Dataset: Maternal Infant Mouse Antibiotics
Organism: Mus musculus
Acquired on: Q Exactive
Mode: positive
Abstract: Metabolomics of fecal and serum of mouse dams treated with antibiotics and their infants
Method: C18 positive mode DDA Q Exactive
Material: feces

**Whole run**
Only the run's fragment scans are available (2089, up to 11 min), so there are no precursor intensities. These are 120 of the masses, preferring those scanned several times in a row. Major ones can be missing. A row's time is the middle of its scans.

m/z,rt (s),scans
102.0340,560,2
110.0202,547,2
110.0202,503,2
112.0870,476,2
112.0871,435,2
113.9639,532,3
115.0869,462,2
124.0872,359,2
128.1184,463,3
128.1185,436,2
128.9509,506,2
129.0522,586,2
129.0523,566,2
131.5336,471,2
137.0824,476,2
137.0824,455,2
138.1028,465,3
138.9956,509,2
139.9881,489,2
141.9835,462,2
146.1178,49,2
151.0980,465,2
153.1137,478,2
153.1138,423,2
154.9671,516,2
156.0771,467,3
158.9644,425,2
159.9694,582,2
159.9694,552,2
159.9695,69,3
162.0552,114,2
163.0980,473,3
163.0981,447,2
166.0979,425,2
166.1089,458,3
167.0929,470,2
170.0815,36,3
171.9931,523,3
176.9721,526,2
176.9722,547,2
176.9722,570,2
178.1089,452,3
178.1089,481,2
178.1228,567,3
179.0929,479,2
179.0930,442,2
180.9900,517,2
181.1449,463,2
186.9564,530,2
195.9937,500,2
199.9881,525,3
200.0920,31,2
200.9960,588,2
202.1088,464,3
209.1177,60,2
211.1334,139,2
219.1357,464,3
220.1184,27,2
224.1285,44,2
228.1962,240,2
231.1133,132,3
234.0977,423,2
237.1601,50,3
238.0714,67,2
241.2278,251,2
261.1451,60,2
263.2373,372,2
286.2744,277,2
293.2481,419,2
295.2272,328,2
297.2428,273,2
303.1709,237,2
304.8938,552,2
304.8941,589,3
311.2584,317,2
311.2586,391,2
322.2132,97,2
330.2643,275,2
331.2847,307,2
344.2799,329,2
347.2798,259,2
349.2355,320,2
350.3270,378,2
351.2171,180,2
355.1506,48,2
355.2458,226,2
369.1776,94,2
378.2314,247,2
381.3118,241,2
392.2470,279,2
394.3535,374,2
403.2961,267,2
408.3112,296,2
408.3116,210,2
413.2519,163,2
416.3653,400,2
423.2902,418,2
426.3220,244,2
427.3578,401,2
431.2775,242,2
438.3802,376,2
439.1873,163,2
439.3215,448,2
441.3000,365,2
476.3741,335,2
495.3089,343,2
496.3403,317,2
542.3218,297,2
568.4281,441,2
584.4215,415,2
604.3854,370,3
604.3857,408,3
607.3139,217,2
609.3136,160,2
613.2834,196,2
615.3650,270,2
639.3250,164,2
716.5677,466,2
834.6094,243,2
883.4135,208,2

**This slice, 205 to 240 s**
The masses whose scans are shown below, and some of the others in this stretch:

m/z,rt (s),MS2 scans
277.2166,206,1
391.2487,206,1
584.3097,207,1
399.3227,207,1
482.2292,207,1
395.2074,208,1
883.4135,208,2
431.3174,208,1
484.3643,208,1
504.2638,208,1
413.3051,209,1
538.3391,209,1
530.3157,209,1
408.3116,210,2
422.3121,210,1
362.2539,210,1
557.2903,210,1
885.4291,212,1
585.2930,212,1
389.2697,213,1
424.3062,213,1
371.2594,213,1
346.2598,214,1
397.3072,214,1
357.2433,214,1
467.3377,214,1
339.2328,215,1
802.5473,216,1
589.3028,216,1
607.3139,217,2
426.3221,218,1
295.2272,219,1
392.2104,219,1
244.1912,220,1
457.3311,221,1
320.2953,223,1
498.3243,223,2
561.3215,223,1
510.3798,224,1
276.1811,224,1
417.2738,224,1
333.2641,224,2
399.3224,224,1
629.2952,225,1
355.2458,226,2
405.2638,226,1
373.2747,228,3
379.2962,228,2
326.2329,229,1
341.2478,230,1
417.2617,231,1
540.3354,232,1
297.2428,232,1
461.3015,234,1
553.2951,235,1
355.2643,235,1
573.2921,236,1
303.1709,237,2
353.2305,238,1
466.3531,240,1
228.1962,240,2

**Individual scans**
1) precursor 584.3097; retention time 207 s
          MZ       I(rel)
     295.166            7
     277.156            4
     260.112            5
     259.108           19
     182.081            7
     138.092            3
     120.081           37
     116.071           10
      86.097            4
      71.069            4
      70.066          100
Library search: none. No confident formula. By mass alone: 120.081 C8H10N+, 116.071 C5H10NO2+, 70.066 C4H8N+.

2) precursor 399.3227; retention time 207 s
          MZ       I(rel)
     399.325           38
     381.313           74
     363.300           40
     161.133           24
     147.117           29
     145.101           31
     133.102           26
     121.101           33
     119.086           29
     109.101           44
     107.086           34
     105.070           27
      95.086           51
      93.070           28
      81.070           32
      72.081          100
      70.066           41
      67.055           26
The ion is C22H43N2O4+. This ion alone may not settle the call. (p = 0.96).
Annotated peaks: 67.055 C5H7+ | 70.066 C4H8N+ | 72.081 C4H10N+ | 81.070 C6H9+ | 93.070 C7H9+ | 95.086 C7H11+ | 105.070 C8H9+ | 107.086 C8H11+ | 109.101 C8H13+ | 119.086 C9H11+ | 133.102 C10H13+ | 145.101 C11H13+ | 147.117 C11H15+ | 161.133 C12H17+ | 363.300 C22H39N2O2+ | 381.313 C22H41N2O3+ | 399.325 C22H43N2O4+ (precursor)

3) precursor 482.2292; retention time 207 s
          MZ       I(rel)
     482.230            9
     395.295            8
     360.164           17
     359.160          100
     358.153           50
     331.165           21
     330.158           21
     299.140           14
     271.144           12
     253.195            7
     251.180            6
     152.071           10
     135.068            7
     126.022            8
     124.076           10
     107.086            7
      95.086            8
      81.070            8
C26H32N3O6+; most likely C26H31N3O6 as [M+H]+. No structure assigned. (p = 0.73). Class: Tetrapyrroles and derivatives. A better scan would help confirm this.
Annotated peaks: 81.070 C6H9+ | 95.086 C7H11+ | 107.086 C8H11+ | 124.076 C7H10NO+ | 152.071 C8H10NO2+ | 251.180 C19H23+ | 253.195 C19H25+ | 271.144 C16H19N2O2+ | 299.140 C17H19N2O3+ | 330.158 C18H22N2O4+• | 331.165 C18H23N2O4+ | 358.153 C19H22N2O5+• | 359.160 C19H23N2O5+ | 482.230 C26H32N3O6+ (precursor)

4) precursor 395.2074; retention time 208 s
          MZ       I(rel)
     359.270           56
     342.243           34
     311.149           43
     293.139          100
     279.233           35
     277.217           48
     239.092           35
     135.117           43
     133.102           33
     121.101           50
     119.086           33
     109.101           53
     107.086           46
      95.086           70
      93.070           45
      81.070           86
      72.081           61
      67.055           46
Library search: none. No confident formula. By mass alone: 135.117 C10H15+, 133.102 C10H13+, 119.086 C9H11+, 109.101 C8H13+, 107.086 C8H11+, 95.086 C7H11+, 93.070 C7H9+, 81.070 C6H9+, 72.081 C4H10N+, 67.055 C5H7+.

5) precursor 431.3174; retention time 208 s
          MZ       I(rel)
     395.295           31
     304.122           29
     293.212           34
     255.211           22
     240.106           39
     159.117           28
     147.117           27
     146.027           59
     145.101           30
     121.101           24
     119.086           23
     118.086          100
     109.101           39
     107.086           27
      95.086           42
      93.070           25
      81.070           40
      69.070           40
The ion is C27H43O4+. A better scan would help confirm this. (p = 0.96).
Annotated peaks: 69.070 C5H9+ | 81.070 C6H9+ | 93.070 C7H9+ | 95.086 C7H11+ | 107.086 C8H11+ | 109.101 C8H13+ | 119.086 C9H11+ | 145.101 C11H13+ | 147.117 C11H15+ | 159.117 C12H15+ | 255.211 C19H27+ | 293.212 C18H29O3+ | 395.295 C27H39O2+

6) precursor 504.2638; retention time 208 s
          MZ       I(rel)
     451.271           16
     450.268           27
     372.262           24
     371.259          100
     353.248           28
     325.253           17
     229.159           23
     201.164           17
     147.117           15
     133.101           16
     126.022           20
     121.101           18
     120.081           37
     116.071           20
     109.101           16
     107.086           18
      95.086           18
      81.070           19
Tentative composition C24H42NO8S+. (p = 0.89). Class: Steroids and steroid derivatives.
Annotated peaks: 81.070 C6H9+ | 95.086 C7H11+ | 107.086 C8H11+ | 109.101 C8H13+ | 133.101 C10H13+ | 147.117 C11H15+ | 201.164 C15H21+ | 229.159 C16H21O+ | 325.253 C23H33O+

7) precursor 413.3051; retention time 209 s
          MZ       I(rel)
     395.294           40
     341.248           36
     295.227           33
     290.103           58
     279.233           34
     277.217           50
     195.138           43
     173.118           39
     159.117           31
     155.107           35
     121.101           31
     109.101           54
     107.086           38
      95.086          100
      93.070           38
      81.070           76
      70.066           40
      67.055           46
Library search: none. No confident formula. Precursor loses H2O to 395.294. By mass alone: 173.118 C9H17O3+, 159.117 C12H15+, 155.107 C9H15O2+, 109.101 C8H13+, 107.086 C8H11+, 95.086 C7H11+, 93.070 C7H9+, 81.070 C6H9+, 70.066 C4H8N+, 67.055 C5H7+.

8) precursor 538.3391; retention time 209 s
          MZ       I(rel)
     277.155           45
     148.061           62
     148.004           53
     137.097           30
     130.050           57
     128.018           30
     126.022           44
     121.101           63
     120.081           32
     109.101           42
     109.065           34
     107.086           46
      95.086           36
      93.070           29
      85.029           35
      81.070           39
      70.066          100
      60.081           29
C29H48NO8+; most likely C29H47NO8 as [M+H]+. No structure assigned. (p = 0.90). Class: Steroids and steroid derivatives.
Annotated peaks: 60.081 C3H10N+ | 70.066 C4H8N+ | 81.070 C6H9+ | 85.029 C4H5O2+ | 93.070 C7H9+ | 95.086 C7H11+ | 107.086 C8H11+ | 109.065 C7H9O+ | 109.101 C8H13+ | 120.081 C8H10N+ | 130.050 C5H8NO3+ | 137.097 C9H13O+ | 148.061 C5H10NO4+

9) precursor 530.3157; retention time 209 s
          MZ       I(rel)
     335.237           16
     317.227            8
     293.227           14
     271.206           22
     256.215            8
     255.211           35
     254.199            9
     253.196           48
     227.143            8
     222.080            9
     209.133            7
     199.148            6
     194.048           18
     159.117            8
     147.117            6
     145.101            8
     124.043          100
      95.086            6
C27H48NO7S+; most likely C27H47NO7S as [M+H]+. No structure assigned. (p = 0.92). Class: Steroids and steroid derivatives.
Annotated peaks: 95.086 C7H11+ | 124.043 C3H10NO2S+ | 145.101 C11H13+ | 147.117 C11H15+ | 159.117 C12H15+ | 194.048 C6H12NO4S+ | 199.148 C15H19+ | 209.133 C16H17+ | 222.080 C8H16NO4S+ | 227.143 C16H19O+ | 253.196 C19H25+ | 255.211 C19H27+ | 271.206 C19H27O+ | 317.227 C24H29+ | 335.237 C24H31O+

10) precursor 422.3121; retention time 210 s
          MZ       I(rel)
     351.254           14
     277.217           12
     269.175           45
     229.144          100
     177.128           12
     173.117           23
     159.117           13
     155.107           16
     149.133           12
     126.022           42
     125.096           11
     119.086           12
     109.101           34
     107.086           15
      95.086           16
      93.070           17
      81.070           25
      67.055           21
Probably MG 18:1;O3, C21H40O7, as [M+NH4]+. (p = 0.71).
Annotated peaks: 67.055 C5H7+ | 81.070 C6H9+ | 93.070 C7H9+ | 95.086 C7H11+ | 107.086 C8H11+ | 109.101 C8H13+ | 119.086 C9H11+ | 125.096 C8H13O+ | 149.133 C11H17+ | 155.107 C9H15O2+ | 159.117 C12H15+ | 173.117 C9H17O3+ | 177.128 C12H17O+ | 229.144 C12H21O4+ | 277.217 C18H29O2+ | 351.254 C21H35O4+

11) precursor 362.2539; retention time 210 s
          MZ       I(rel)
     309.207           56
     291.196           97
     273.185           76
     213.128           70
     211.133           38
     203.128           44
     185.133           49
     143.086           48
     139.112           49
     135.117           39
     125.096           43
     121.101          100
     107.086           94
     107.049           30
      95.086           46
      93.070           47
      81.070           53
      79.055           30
Tentative composition C18H36NO6+. (p = 0.86).
Annotated peaks: 79.055 C6H7+ | 81.070 C6H9+ | 93.070 C7H9+ | 95.086 C7H11+ | 107.049 C7H7O+ | 107.086 C8H11+ | 125.096 C8H13O+ | 135.117 C10H15+ | 139.112 C9H15O+ | 143.086 C11H11+ | 185.133 C14H17+ | 203.128 C10H19O4+ | 273.185 C18H25O2+ | 291.196 C18H27O3+ | 309.207 C18H29O4+

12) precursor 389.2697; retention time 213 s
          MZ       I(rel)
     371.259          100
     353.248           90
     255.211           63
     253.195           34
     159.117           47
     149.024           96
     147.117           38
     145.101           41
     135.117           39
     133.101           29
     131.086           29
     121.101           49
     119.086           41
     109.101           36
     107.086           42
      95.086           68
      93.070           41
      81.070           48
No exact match. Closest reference: Alfaxalone, CC(=O)C1CCC2C3CCC4CC(O)CCC4(C)C3C(=O)CC12C ([M+H]+ 333.2424), shifted by +56.0262 (+C3H4O). Ion C24H37O4+, neutral C24H36O4. The link is tentative.
Annotated peaks: 81.070 C6H9+ | 93.070 C7H9+ | 95.086 C7H11+ | 107.086 C8H11+ | 109.101 C8H13+ | 119.086 C9H11+ | 131.086 C10H11+ | 133.101 C10H13+ | 135.117 C10H15+ | 145.101 C11H13+ | 147.117 C11H15+ | 159.117 C12H15+ | 255.211 C19H27+ | 353.248 C24H33O2+ | 371.259 C24H35O3+

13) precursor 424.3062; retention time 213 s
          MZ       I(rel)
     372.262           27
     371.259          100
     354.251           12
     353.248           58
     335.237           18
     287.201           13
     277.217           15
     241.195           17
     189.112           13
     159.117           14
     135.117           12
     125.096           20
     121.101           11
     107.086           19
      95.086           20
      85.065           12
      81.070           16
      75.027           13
C24H42NO5+; most likely C24H38O5 as [M+NH4]+. No structure assigned. (p = 0.97). Class: Steroids and steroid derivatives.
Annotated peaks: 81.070 C6H9+ | 85.065 C5H9O+ | 95.086 C7H11+ | 107.086 C8H11+ | 125.096 C8H13O+ | 135.117 C10H15+ | 159.117 C12H15+ | 189.112 C9H17O4+ | 277.217 C18H29O2+ | 335.237 C24H31O+ | 353.248 C24H33O2+ | 371.259 C24H35O3+

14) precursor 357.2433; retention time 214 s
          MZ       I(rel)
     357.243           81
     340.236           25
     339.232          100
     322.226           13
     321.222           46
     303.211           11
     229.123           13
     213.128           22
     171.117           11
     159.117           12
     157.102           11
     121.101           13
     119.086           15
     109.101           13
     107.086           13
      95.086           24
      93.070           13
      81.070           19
The ion is C23H33O3+. (p = 0.99).
Annotated peaks: 81.070 C6H9+ | 93.070 C7H9+ | 95.086 C7H11+ | 107.086 C8H11+ | 109.101 C8H13+ | 119.086 C9H11+ | 157.102 C12H13+ | 159.117 C12H15+ | 171.117 C13H15+ | 213.128 C15H17O+ | 229.123 C15H17O2+ | 303.211 C23H27+ | 321.222 C23H29O+ | 339.232 C23H31O2+ | 357.243 C23H33O3+ (precursor)

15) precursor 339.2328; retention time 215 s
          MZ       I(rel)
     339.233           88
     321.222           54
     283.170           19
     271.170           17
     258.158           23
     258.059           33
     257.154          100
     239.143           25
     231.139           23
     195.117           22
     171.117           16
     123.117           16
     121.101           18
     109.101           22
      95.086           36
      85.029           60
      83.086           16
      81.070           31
The ion is C23H31O2+. This ion alone may not settle the call. (p = 0.93).
Annotated peaks: 81.070 C6H9+ | 83.086 C6H11+ | 85.029 C4H5O2+ | 95.086 C7H11+ | 109.101 C8H13+ | 123.117 C9H15+ | 171.117 C13H15+ | 195.117 C15H15+ | 231.139 C15H19O2+ | 239.143 C17H19O+ | 257.154 C17H21O2+ | 271.170 C18H23O2+ | 283.170 C19H23O2+ | 321.222 C23H29O+ | 339.233 C23H31O2+ (precursor)

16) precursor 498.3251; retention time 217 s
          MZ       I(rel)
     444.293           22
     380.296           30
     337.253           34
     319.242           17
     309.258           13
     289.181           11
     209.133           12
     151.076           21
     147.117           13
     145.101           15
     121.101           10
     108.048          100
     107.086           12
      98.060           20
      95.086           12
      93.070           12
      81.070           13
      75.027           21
The ion is C27H48NO5S+. (p = 0.99). Class: Steroids and steroid derivatives.
Annotated peaks: 75.027 C3H7S+ | 81.070 C6H9+ | 93.070 C7H9+ | 95.086 C7H11+ | 98.060 C5H8NO+ | 107.086 C8H11+ | 108.048 C3H10NOS+ | 145.101 C11H13+ | 147.117 C11H15+ | 151.076 C9H11O2+ | 209.133 C16H17+ | 289.181 C18H25O3+ | 319.242 C24H31+ | 337.253 C24H33O+ | 380.296 C26H38NO+ | 444.293 C27H42NO2S+

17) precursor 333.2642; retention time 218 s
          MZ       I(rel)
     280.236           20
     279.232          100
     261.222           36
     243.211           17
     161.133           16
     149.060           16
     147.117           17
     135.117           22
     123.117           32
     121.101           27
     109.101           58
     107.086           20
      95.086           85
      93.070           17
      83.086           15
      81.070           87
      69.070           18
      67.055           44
Level 3: related to the [M+H]+ ion of 13,14-dihydro Prostaglandin F1-alpha, CCCCCC(O)CCC1C(O)CC(O)C1CCCCCCC(=O)O, with -C2H2 (-26.0157 Da). So [M+H]+ of C18H36O5. Likely change: C2H2 fewer. The link is tentative.
Annotated peaks: 67.055 C5H7+ | 69.070 C5H9+ | 81.070 C6H9+ | 83.086 C6H11+ | 93.070 C7H9+ | 95.086 C7H11+ | 107.086 C8H11+ | 109.101 C8H13+ | 123.117 C9H15+ | 135.117 C10H15+ | 147.117 C11H15+ | 161.133 C12H17+ | 243.211 C18H27+ | 261.222 C18H29O+ | 279.232 C18H31O2+

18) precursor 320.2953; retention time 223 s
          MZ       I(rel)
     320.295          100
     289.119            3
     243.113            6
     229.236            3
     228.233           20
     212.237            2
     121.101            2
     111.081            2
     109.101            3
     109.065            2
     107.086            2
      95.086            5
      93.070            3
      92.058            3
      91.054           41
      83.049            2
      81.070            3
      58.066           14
C21H38NO+; most likely C21H38NO as [M]+. No structure assigned. (p = 0.92). Class: Benzene and substituted derivatives.
Chance of each structure for C21H38NO [M]+: benzyl-(12-hydroxydodecyl)-dimethylazanium, C[N+](C)(CCCCCCCCCCCCO)Cc1ccccc1 (45%) | something else (55%)
Annotated peaks: 58.066 C3H8N+ | 81.070 C6H9+ | 83.049 C5H7O+ | 91.054 C7H7+ | 93.070 C7H9+ | 95.086 C7H11+ | 107.086 C8H11+ | 109.065 C7H9O+ | 109.101 C8H13+ | 111.081 C7H11O+ | 212.237 C14H30N+ | 228.233 C14H30NO+ | 320.295 C21H38NO+ (precursor)

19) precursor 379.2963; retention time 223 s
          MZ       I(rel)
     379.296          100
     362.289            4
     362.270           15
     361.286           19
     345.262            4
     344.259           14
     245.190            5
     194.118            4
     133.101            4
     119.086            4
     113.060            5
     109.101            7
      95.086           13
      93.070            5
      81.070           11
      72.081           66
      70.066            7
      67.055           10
C22H39N2O3+; most likely C22H38N2O3 as [M+H]+. No structure assigned. (p = 0.84).
Annotated peaks: 67.055 C5H7+ | 70.066 C4H8N+ | 72.081 C4H10N+ | 81.070 C6H9+ | 93.070 C7H9+ | 95.086 C7H11+ | 109.101 C8H13+ | 113.060 C6H9O2+ | 119.086 C9H11+ | 133.101 C10H13+ | 194.118 C11H16NO2+ | 245.190 C17H25O+ | 344.259 C22H34NO2+ | 361.286 C22H37N2O2+ | 362.270 C22H36NO3+ | 379.296 C22H39N2O3+ (precursor)

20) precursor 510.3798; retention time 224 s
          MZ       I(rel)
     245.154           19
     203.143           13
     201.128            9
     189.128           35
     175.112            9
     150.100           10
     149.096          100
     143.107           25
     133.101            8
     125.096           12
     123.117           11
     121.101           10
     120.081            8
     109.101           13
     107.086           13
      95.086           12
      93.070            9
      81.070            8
Tentative composition C29H52NO6+. (p = 0.78).
Annotated peaks: 81.070 C6H9+ | 93.070 C7H9+ | 95.086 C7H11+ | 107.086 C8H11+ | 109.101 C8H13+ | 123.117 C9H15+ | 125.096 C8H13O+ | 133.101 C10H13+ | 143.107 C8H15O2+ | 149.096 C10H13O+ | 175.112 C12H15O+ | 189.128 C13H17O+ | 201.128 C14H17O+ | 203.143 C14H19O+ | 245.154 C16H21O2+

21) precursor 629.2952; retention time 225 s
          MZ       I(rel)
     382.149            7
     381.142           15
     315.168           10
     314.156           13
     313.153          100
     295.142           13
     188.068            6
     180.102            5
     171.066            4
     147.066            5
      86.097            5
C33H42N4NaO7+; most likely C33H42N4O7 as [M+Na]+. No structure assigned. (p = 0.81). Class: Tetrapyrroles and derivatives.
Annotated peaks: 86.097 C5H12N+ | 147.066 C6H11O4+ | 171.066 C8H11O4+ | 180.102 C10H14NO2+ | 188.068 C9H11NNaO2+ | 295.142 C16H20N2NaO2+ | 313.153 C16H22N2NaO3+ | 315.168 C16H24N2NaO3+ | 381.142 C19H22N2NaO5+

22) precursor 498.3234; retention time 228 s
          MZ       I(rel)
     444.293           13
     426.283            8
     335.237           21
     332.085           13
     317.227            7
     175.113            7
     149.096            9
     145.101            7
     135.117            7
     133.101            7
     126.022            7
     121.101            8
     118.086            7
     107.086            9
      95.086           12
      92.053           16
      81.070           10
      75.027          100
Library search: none. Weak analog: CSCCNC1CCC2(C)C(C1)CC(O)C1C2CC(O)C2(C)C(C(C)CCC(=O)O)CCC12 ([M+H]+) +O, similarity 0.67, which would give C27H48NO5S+. No confident formula. Precursor loses 3 H2O to 444.293. By mass alone: 149.096 C10H13O+, 145.101 C11H13+, 135.117 C10H15+, 133.101 C10H13+, 118.086 C5H12NO2+, 107.086 C8H11+, 95.086 C7H11+, 81.070 C6H9+.

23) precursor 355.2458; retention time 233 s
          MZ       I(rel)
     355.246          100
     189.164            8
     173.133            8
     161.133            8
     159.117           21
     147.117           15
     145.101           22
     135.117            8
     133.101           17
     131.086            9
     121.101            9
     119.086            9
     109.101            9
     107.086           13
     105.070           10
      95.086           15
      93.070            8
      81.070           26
This mass peaks at the same time as that of scan 17, and the two masses fit one molecule, C18H36O5, as [M+H]+ there and [M+Na]+ here. From this scan alone: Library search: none. Candidate ion formulas, none certain: C18H36NaO5+ 0.13. By mass alone: 173.133 C13H17+, 161.133 C12H17+, 159.117 C12H15+, 147.117 C11H15+, 145.101 C11H13+, 135.117 C10H15+, 133.101 C10H13+, 131.086 C10H11+, 119.086 C9H11+, 109.101 C8H13+, 107.086 C8H11+, 105.070 C8H9+, 95.086 C7H11+, 93.070 C7H9+, 81.070 C6H9+.

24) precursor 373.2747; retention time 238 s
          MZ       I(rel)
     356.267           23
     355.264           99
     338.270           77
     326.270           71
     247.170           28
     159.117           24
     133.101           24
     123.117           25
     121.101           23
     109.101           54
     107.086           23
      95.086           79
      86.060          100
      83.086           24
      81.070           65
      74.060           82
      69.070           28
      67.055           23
The ion is C24H37O3+. (p = 0.99).
Annotated peaks: 67.055 C5H7+ | 69.070 C5H9+ | 81.070 C6H9+ | 83.086 C6H11+ | 95.086 C7H11+ | 107.086 C8H11+ | 109.101 C8H13+ | 123.117 C9H15+ | 133.101 C10H13+ | 159.117 C12H15+ | 247.170 C16H23O2+ | 355.264 C24H35O2+

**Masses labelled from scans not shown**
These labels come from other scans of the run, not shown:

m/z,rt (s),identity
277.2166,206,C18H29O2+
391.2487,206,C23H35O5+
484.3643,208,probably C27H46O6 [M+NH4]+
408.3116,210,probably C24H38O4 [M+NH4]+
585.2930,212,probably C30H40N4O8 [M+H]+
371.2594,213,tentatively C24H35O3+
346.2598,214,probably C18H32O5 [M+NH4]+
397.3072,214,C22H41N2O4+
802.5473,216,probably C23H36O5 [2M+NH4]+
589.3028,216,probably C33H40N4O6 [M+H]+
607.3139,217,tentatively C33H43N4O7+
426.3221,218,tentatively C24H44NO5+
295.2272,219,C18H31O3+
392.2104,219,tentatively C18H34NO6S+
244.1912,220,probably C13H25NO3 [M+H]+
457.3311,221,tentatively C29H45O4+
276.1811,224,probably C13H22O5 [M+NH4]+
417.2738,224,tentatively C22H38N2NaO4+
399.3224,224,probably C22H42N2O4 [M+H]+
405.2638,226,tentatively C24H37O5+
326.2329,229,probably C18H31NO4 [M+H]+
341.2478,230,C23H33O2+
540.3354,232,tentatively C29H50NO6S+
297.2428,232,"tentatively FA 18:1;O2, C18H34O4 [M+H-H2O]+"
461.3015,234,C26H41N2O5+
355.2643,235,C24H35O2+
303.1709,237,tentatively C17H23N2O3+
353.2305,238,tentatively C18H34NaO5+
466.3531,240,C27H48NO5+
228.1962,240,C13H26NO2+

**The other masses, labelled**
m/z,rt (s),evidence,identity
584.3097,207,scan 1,unlabelled
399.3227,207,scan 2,probably C22H43N2O4+
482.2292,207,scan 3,probably C26H31N3O6 [M+H]+
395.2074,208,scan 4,unlabelled
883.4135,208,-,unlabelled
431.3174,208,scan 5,probably C27H43O4+
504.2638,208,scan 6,tentatively C24H42NO8S+
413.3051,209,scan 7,unlabelled
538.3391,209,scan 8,probably C29H47NO8 [M+H]+
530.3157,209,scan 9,probably C27H47NO7S [M+H]+
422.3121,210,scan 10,"likely MG 18:1;O3, C21H40O7 [M+NH4]+"
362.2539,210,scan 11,tentatively C18H36NO6+
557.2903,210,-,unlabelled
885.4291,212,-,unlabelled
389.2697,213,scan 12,probably C24H36O4 [M+H]+
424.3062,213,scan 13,probably C24H38O5 [M+NH4]+
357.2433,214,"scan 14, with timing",probably [M+H-2H2O]+ of the molecule that gives 802.5473 (C23H36O5)
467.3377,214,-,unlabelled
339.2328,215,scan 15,probably C23H31O2+
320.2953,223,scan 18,probably C21H38NO [M]+
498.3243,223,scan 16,C27H48NO5S+
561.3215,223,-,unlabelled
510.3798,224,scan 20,tentatively C29H52NO6+
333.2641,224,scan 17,probably C18H36O5 [M+H]+
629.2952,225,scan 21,probably C33H42N4O7 [M+Na]+
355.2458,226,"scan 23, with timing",probably [M+Na]+ of the molecule that gives 333.2641 (C18H36O5)
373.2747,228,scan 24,C24H37O3+
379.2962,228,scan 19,probably C22H38N2O3 [M+H]+
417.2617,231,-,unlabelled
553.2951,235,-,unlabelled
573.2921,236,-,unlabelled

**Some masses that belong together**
- At 216 s, 2 masses probably come from one molecule, C23H36O5: 802.5473 [2M+NH4]+ and 357.2433 [M+H-2H2O]+.
- At 224 s, 2 masses probably come from one molecule, C18H36O5: 333.2641 [M+H]+ and 355.2458 [M+Na]+.